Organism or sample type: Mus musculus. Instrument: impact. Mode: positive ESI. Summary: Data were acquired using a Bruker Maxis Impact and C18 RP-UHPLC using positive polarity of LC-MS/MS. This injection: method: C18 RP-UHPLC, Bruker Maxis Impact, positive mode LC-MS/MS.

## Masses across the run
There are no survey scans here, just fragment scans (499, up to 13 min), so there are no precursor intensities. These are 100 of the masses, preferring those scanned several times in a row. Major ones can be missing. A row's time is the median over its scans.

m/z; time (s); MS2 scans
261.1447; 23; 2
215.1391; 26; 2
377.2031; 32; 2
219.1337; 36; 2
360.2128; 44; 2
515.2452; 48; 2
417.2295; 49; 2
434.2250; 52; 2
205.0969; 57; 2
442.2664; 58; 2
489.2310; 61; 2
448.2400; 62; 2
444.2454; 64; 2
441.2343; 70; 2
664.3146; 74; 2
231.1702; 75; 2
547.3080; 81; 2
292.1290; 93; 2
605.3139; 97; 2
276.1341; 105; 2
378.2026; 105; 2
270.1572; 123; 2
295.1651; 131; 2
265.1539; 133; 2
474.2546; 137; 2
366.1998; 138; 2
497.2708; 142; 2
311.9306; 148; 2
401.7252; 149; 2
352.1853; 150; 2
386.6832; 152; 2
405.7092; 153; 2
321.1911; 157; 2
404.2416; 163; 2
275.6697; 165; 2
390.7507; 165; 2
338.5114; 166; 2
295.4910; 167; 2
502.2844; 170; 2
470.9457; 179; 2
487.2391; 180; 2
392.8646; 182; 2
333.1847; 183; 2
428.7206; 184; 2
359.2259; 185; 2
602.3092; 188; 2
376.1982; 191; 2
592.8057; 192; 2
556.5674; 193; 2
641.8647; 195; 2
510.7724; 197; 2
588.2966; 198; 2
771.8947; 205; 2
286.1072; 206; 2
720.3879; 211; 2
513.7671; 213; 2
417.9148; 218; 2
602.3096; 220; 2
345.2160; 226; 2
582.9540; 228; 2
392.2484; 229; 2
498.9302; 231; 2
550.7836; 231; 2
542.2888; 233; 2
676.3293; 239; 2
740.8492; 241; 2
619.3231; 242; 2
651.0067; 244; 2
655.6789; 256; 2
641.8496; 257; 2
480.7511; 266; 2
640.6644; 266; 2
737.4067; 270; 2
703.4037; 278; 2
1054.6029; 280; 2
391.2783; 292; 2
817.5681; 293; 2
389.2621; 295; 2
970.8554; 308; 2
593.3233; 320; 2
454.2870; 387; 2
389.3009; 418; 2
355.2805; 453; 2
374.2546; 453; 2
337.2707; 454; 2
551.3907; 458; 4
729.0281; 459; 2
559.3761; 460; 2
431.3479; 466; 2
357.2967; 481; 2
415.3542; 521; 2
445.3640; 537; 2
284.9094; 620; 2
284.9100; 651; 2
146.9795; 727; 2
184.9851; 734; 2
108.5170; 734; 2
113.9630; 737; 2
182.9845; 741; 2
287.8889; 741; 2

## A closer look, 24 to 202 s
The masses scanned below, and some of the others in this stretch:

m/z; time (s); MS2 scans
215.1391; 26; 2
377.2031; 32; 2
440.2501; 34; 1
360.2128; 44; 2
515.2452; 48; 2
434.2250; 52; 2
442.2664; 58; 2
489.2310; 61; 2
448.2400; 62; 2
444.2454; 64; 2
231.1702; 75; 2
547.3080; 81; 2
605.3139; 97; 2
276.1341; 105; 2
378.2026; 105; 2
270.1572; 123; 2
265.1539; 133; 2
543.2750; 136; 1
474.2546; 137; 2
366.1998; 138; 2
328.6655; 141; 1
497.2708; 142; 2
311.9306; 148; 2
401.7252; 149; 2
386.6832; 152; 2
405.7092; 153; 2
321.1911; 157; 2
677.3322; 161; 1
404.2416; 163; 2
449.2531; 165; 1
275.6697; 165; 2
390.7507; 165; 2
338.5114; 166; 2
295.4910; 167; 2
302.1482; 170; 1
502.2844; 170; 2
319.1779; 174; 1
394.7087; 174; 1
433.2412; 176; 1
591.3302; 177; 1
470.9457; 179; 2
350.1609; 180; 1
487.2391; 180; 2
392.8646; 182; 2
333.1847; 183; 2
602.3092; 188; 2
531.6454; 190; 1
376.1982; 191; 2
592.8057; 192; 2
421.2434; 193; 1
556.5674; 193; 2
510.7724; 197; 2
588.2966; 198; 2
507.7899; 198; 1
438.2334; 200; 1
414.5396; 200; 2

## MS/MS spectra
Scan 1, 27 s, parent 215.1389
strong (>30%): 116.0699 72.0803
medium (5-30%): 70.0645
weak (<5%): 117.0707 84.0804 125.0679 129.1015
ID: Putatively Valylproline (C10H18N2O3, [M+H]+): CC(C)C(N)C(=O)N1CCCC1C(=O)O.
Peak assignments:
- 129.1015 = C6H13N2O+ (C4H6O2 lost)
- 116.0699 = C5H10NO2+ (C5H9NO lost)
- 84.0804 = C5H10N+
- 72.0803 = C4H10N+ valine immonium
- 70.0645 = C4H8N+ pyrrolinium (proline/pyrrolidine immonium)

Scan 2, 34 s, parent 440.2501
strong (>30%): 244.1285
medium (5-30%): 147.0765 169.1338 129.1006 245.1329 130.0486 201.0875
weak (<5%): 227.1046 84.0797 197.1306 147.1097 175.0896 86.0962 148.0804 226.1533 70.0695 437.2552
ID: Likely formula C20H33N5O6 ([M+H]+, ion C20H34N5O6+).
Peak assignments:
- 244.1285 = C10H18N3O4+
- 227.1046 = C15H15O2+
- 197.1306 = C15H17+
- 169.1338 = C9H17N2O+
- 147.0765 = C5H11N2O3+
- 130.0486 = C5H8NO3+
- 129.1006 = C6H13N2O+
- 84.0797 = C5H10N+
Candidates for C20H33N5O6 [M+H]+, with the chance of each:
- CC(C)C(NC(=O)C1CCCN1)C(=O)N1CCCC1C(=O)NC(CCC(N)=O)C(=O)O (in silico) (0.24)
- other (0.76)

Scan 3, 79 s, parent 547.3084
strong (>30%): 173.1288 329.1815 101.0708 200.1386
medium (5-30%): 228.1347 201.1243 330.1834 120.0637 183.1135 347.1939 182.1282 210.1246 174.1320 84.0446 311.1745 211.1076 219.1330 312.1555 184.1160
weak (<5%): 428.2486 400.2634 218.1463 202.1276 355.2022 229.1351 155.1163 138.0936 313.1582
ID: Likely formula C23H42N6O9 ([M+H]+, ion C23H43N6O9+). Likely class: Carboxylic acids and derivatives.
Peak assignments:
- 428.2486 = C19H34N5O6+
- 347.1939 = C14H27N4O6+
- 312.1555 = C14H22N3O5+
- 211.1076 = C10H15N2O3+
- 200.1386 = C9H18N3O2+
- 182.1282 = C9H16N3O+
- 173.1288 = C8H17N2O2+
- 120.0637 = C4H10NO3+
- 101.0708 = C4H9N2O+
- 84.0446 = C4H6NO+
Candidates for C23H42N6O9 [M+H]+, with the chance of each:
- CC(C)C(NC(=O)C(CCC(N)=O)NC(=O)C(NC(=O)C(N)C(C)O)C(C)C)C(=O)NC(C(=O)O)C(C)O (in silico) (0.18)
- other (0.82)

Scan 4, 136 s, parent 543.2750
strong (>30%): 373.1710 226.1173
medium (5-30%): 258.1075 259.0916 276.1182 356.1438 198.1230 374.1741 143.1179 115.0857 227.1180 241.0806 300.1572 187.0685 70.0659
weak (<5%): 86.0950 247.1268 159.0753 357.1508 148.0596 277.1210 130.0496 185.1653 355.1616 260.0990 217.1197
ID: Likely formula C23H38N6O9 ([M+H]+, ion C23H39N6O9+).
Peak assignments:
- 300.1572 = C18H22NO3+
- 226.1173 = C10H16N3O3+
- 198.1230 = C9H16N3O2+
- 143.1179 = C7H15N2O+
- 115.0857 = C5H11N2O+
- 86.0950 = C5H12N+
- 70.0659 = C4H8N+
Candidates for C23H38N6O9 [M+H]+, with the chance of each:
- CCC(C)C(NC(=O)CN)C(=O)N1CCCC1C(=O)NC(CCC(N)=O)C(=O)NC(CCC(=O)O)C(=O)O (in silico) (0.12)
- CC(C)CC(NC(=O)CN)C(=O)N1CCCC1C(=O)NC(CCC(N)=O)C(=O)NC(CCC(=O)O)C(=O)O (in silico) (0.09)
- other (0.79)

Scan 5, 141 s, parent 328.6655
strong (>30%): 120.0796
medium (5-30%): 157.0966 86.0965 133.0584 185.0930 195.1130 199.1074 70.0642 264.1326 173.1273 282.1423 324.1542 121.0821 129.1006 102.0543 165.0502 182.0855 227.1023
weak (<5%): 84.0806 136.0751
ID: Fragments with one fitting formula: 102.0543 C4H8NO2+, 86.0965 C5H12N+, 70.0642 C4H8N+. Often a marker: 86.0965 (leucine or isoleucine immonium); isomers are possible.

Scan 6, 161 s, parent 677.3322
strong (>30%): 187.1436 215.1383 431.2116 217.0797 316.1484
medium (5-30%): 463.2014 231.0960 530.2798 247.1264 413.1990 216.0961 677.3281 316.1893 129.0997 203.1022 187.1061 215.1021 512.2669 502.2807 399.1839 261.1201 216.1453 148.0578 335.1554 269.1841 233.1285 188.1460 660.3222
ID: No confident match or formula.

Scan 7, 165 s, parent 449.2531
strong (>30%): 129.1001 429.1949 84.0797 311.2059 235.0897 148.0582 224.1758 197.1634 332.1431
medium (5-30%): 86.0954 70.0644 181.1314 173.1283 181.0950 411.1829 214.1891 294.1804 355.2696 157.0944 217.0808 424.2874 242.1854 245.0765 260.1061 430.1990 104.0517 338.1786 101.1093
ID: Fragments with one fitting formula: 86.0954 C5H12N+, 84.0797 C5H10N+, 70.0644 C4H8N+. Often a marker: 86.0954 (leucine or isoleucine immonium), 84.0797 (lysine or pipecolate immonium), 70.0644 (proline immonium); isomers are possible.

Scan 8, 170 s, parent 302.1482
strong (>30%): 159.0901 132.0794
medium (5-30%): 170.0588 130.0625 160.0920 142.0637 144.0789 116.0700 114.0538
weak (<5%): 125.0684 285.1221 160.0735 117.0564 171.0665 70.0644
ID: Formula C16H19N3O3, ion [M+H]+. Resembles trp-pro (NC(Cc1c[nH]c2ccccc12)C(=O)N1CCCC1C(=O)O) but not peak for peak; possibly an isomer.
Peak assignments:
- 285.1221 = C16H17N2O3+ (NH3 lost)
- 170.0588 = C11H8NO+
- 159.0901 = C10H11N2+
- 144.0789 = C10H10N+
- 132.0794 = C9H10N+

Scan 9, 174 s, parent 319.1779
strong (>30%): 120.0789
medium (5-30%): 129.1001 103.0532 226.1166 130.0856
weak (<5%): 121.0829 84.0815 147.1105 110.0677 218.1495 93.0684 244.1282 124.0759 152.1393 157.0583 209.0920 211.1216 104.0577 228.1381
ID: Best ion formula, uncertain: C16H23N4O3+. This ion alone may not settle the call.
Peak assignments:
- 226.1166 = C10H16N3O3+ (C6H7N lost)
- 147.1105 = C6H15N2O2+
- 130.0856 = C6H12NO2+
- 129.1001 = C6H13N2O+
- 120.0789 = C8H10N+
- 103.0532 = C8H7+
- 84.0815 = C5H10N+

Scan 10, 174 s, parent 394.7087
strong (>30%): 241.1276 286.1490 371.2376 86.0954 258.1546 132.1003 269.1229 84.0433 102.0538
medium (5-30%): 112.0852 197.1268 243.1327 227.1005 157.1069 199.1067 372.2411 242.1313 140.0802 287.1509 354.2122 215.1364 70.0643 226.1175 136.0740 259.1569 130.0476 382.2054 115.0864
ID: Fragments with one fitting formula: 115.0864 C5H11N2O+, 102.0538 C4H8NO2+, 86.0954 C5H12N+, 70.0643 C4H8N+. Often a marker: 86.0954 (leucine or isoleucine immonium); isomers are possible.

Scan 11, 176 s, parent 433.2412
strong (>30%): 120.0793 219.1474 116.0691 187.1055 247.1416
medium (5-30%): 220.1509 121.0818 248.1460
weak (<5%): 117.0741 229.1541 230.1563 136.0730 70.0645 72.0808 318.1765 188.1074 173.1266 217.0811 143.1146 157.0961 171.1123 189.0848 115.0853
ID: [M+H]+ of C22H32N4O5; probably CC(NC(=O)C(NC(=O)C(N)Cc1ccccc1)C(C)C)C(=O)N1CCCC1C(=O)O or a near isomer. Likely class: Polypeptides.
Peak assignments:
- 247.1416 = C14H19N2O2+
- 229.1541 = C11H21N2O3+
- 219.1474 = C13H19N2O+
- 187.1055 = C8H15N2O3+
- 120.0793 = C8H10N+
- 116.0691 = C5H10NO2+

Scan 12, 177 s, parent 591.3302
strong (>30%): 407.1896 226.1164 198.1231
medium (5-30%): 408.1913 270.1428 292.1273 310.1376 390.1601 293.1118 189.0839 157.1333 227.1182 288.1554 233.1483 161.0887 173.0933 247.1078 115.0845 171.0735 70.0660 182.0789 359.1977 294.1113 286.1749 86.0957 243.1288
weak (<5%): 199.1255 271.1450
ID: Likely formula C25H46N6O10 ([M+H]+, ion C25H47N6O10+). This scan alone may not settle the call.
Peak assignments:
- 390.1601 = C14H24N5O8+
- 310.1376 = C14H20N3O5+
- 294.1113 = C18H16NO3+
- 292.1273 = C14H18N3O4+
- 270.1428 = C12H20N3O4+
- 243.1288 = C6H19N4O6+
- 226.1164 = C10H16N3O3+
- 198.1231 = C9H16N3O2+
- 182.0789 = C9H12NO3+
- 157.1333 = C8H17N2O+
- 86.0957 = C5H12N+
- 70.0660 = C4H8N+

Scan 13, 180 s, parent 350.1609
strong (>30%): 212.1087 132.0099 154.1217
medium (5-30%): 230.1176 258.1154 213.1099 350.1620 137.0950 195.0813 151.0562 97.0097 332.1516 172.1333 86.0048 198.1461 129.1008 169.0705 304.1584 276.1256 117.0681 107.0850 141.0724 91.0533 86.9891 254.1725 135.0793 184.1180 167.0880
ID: Likely formula C15H27NO6S ([M+H]+, ion C15H28NO6S+).
Peak assignments:
- 350.1620 = precursor
- 332.1516 = C15H26NO5S+ (H2O lost)
- 304.1584 = C14H26NO4S+ (CH2O2 lost)
- 276.1256 = C12H22NO4S+ (C3H6O2 lost)
- 258.1154 = C12H20NO3S+ (C3H8O3 lost)
- 254.1725 = C14H24NO3+ (CH4O3S lost)
- 212.1087 = C11H18NOS+
- 198.1461 = C11H20NO2+
- 172.1333 = C9H18NO2+
- 169.0705 = C5H13O6+
- 167.0880 = C10H15S+
- 154.1217 = C9H16NO+
- 151.0562 = C9H11S+
- 141.0724 = C8H13S+
- 137.0950 = C9H13O+
- 135.0793 = C9H11O+
- 132.0099 = C4H6NO2S+
- 117.0681 = C9H9+
- 107.0850 = C8H11+
- 97.0097 = C5H5S+
- 91.0533 = C7H7+
- 86.9891 = C3H3OS+
- 86.0048 = C3H4NS+
Candidates for C15H27NO6S [M+H]+, with the chance of each:
- O=C(CCCCCCCC1NC(C(=O)O)CS1)OCC(O)CO (in silico) (0.21)
- other (0.79)

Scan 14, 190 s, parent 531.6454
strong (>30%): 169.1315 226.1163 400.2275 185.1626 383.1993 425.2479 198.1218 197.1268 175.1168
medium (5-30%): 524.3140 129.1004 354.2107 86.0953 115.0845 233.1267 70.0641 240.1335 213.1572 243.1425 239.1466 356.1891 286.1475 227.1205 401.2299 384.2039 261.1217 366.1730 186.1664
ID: Fragments with one fitting formula: 115.0845 C5H11N2O+, 86.0953 C5H12N+, 70.0641 C4H8N+. Often a marker: 86.0953 (leucine or isoleucine immonium), 70.0641 (proline immonium); isomers are possible.

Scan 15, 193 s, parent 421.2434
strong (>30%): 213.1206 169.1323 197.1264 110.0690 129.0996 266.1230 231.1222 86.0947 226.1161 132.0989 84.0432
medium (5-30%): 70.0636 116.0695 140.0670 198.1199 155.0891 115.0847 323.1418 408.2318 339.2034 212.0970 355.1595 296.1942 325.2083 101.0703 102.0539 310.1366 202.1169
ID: Fragments with one fitting formula: 116.0695 C5H10NO2+, 115.0847 C5H11N2O+, 102.0539 C4H8NO2+, 101.0703 C4H9N2O+, 86.0947 C5H12N+, 70.0636 C4H8N+. Often a marker: 86.0947 (leucine or isoleucine immonium), 70.0636 (proline immonium); isomers are possible.

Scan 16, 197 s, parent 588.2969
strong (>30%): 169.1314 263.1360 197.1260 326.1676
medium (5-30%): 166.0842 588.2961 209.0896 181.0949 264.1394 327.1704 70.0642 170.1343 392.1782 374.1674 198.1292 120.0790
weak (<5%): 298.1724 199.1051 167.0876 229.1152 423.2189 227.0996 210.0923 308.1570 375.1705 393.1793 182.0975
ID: Tentatively CC(C)C(NC(=O)C1CCCN1)C(=O)NC(CCC(=O)O)C(=O)N1CCCC1C(=O)NC(Cc1ccccc1)C(=O)O or a related isomer (C29H41N5O8, [M+H]+). This scan alone may not settle the call.
Peak assignments:
- 588.2961 = precursor
- 209.0896 = C10H13N2O3+
- 197.1260 = C10H17N2O2+
- 181.0949 = C9H13N2O2+
- 169.1314 = C9H17N2O+
- 166.0842 = C9H12NO2+
- 120.0790 = C8H10N+
- 70.0642 = C4H8N+

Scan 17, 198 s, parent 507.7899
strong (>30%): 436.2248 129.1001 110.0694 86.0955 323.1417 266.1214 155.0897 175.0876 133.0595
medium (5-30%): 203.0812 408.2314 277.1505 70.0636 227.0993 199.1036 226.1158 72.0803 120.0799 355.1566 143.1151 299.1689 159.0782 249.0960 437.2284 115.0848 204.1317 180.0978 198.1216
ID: Fragments with one fitting formula: 115.0848 C5H11N2O+, 86.0955 C5H12N+, 72.0803 C4H10N+, 70.0636 C4H8N+. Often a marker: 86.0955 (leucine or isoleucine immonium), 70.0636 (proline immonium); isomers are possible.

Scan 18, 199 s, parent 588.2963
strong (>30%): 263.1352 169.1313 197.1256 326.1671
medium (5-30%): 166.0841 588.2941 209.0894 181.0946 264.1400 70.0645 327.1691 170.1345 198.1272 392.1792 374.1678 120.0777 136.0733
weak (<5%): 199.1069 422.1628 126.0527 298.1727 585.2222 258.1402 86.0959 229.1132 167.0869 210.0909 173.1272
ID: Best ion formula, uncertain: C29H42N5O8+. This scan alone may not settle the call.
Peak assignments:
- 588.2941 = precursor
- 422.1628 = C18H24N5O7+
- 209.0894 = C10H13N2O3+
- 199.1069 = C9H15N2O3+
- 169.1313 = C9H17N2O+
- 166.0841 = C9H12NO2+
- 70.0645 = C4H8N+
Candidates for C29H41N5O8 [M+H]+, with the chance of each:
- CC(C)C(NC(=O)C1CCCN1)C(=O)NC(CCC(=O)O)C(=O)N1CCCC1C(=O)NC(Cc1ccccc1)C(=O)O (0.49)
- other (0.51)

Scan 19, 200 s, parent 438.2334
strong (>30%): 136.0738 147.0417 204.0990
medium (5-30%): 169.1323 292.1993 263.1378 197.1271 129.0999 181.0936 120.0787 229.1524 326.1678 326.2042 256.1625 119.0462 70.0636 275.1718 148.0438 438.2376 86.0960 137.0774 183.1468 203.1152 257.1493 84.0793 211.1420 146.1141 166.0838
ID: Tentatively Dicoumaroyl Spermidine, O=C(C=Cc1ccc(O)cc1)NCCCCNCCCNC(=O)C=Cc1ccc(O)cc1 or a related isomer (C25H31N3O4, [M+H]+). This scan alone may not settle the call.
Peak assignments:
- 438.2376 = precursor
- 292.1993 = C16H26N3O2+
- 275.1718 = C16H23N2O2+
- 263.1378 = C14H19N2O3+
- 256.1625 = C12H22N3O3+
- 229.1524 = C11H21N2O3+
- 211.1420 = C11H19N2O2+
- 204.0990 = C12H14NO2+
- 203.1152 = C12H15N2O+
- 197.1271 = C10H17N2O2+
- 183.1468 = C10H19N2O+
- 169.1323 = C9H17N2O+
- 166.0838 = C9H12NO2+
- 136.0738 = C8H10NO+
- 129.0999 = C6H13N2O+
- 120.0787 = C8H10N+
- 86.0960 = C5H12N+
- 84.0793 = C5H10N+
- 70.0636 = C4H8N+
Candidates for C25H31N3O4 [M+H]+, with the chance of each:
- Dicoumaroyl Spermidine, O=C(C=Cc1ccc(O)cc1)NCCCCNCCCNC(=O)C=Cc1ccc(O)cc1 (0.24)
- other (0.76)

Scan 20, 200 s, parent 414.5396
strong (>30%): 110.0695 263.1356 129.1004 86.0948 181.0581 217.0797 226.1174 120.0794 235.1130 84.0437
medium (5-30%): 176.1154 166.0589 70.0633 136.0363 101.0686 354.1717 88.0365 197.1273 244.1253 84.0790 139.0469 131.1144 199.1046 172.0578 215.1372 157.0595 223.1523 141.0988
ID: Fragments with one fitting formula: 101.0686 C4H9N2O+, 86.0948 C5H12N+, 84.0790 C5H10N+, 70.0633 C4H8N+. Often a marker: 86.0948 (leucine or isoleucine immonium), 84.0790 (lysine or pipecolate immonium), 70.0633 (proline immonium); isomers are possible.

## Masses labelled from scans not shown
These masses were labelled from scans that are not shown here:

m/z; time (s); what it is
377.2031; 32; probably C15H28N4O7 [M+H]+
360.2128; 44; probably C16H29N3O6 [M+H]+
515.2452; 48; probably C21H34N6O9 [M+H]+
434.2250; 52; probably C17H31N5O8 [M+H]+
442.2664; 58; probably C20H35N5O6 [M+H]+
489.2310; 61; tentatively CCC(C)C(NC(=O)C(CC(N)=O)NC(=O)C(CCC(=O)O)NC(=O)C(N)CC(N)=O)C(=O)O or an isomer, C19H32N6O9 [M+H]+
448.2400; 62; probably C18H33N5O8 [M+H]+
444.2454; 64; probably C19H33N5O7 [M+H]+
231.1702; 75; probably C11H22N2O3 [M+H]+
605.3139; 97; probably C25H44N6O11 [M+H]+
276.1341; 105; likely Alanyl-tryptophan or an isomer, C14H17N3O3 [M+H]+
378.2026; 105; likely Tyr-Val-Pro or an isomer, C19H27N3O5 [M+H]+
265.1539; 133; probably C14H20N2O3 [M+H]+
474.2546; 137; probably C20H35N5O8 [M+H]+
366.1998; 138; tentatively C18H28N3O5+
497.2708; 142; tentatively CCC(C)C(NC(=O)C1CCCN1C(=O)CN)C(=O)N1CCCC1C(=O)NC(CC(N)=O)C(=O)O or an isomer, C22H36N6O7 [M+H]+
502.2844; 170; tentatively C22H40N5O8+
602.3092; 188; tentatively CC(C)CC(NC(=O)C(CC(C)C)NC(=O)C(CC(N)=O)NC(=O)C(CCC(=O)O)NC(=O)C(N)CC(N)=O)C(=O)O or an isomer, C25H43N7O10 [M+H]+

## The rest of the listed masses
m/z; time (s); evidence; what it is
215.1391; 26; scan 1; putatively Valylproline, C10H18N2O3 [M+H]+
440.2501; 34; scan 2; probably C20H33N5O6 [M+H]+
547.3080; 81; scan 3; probably C23H42N6O9 [M+H]+
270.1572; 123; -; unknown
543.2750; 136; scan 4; probably C23H38N6O9 [M+H]+
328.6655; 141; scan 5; unknown
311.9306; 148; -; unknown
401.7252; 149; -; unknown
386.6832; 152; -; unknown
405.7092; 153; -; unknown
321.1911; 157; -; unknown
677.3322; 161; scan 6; unknown
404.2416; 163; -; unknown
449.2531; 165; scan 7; unknown
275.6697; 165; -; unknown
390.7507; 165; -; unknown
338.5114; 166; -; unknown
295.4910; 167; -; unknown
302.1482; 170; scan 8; tentatively trp-pro or an isomer, C16H19N3O3 [M+H]+
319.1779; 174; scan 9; tentatively C16H23N4O3+
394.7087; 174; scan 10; unknown
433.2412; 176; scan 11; likely CC(NC(=O)C(NC(=O)C(N)Cc1ccccc1)C(C)C)C(=O)N1CCCC1C(=O)O or an isomer, C22H32N4O5 [M+H]+
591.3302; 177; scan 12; probably C25H46N6O10 [M+H]+
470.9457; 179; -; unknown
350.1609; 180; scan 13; probably C15H27NO6S [M+H]+
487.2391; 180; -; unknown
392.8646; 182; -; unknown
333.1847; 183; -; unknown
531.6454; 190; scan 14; unknown
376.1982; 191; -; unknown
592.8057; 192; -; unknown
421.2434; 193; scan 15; unknown
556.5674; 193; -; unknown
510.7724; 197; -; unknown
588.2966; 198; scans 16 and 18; tentatively CC(C)C(NC(=O)C1CCCN1)C(=O)NC(CCC(=O)O)C(=O)N1CCCC1C(=O)NC(Cc1ccccc1)C(=O)O or an isomer, C29H41N5O8 [M+H]+
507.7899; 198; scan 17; unknown
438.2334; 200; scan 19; tentatively Dicoumaroyl Spermidine or an isomer, C25H31N3O4 [M+H]+
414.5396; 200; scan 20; unknown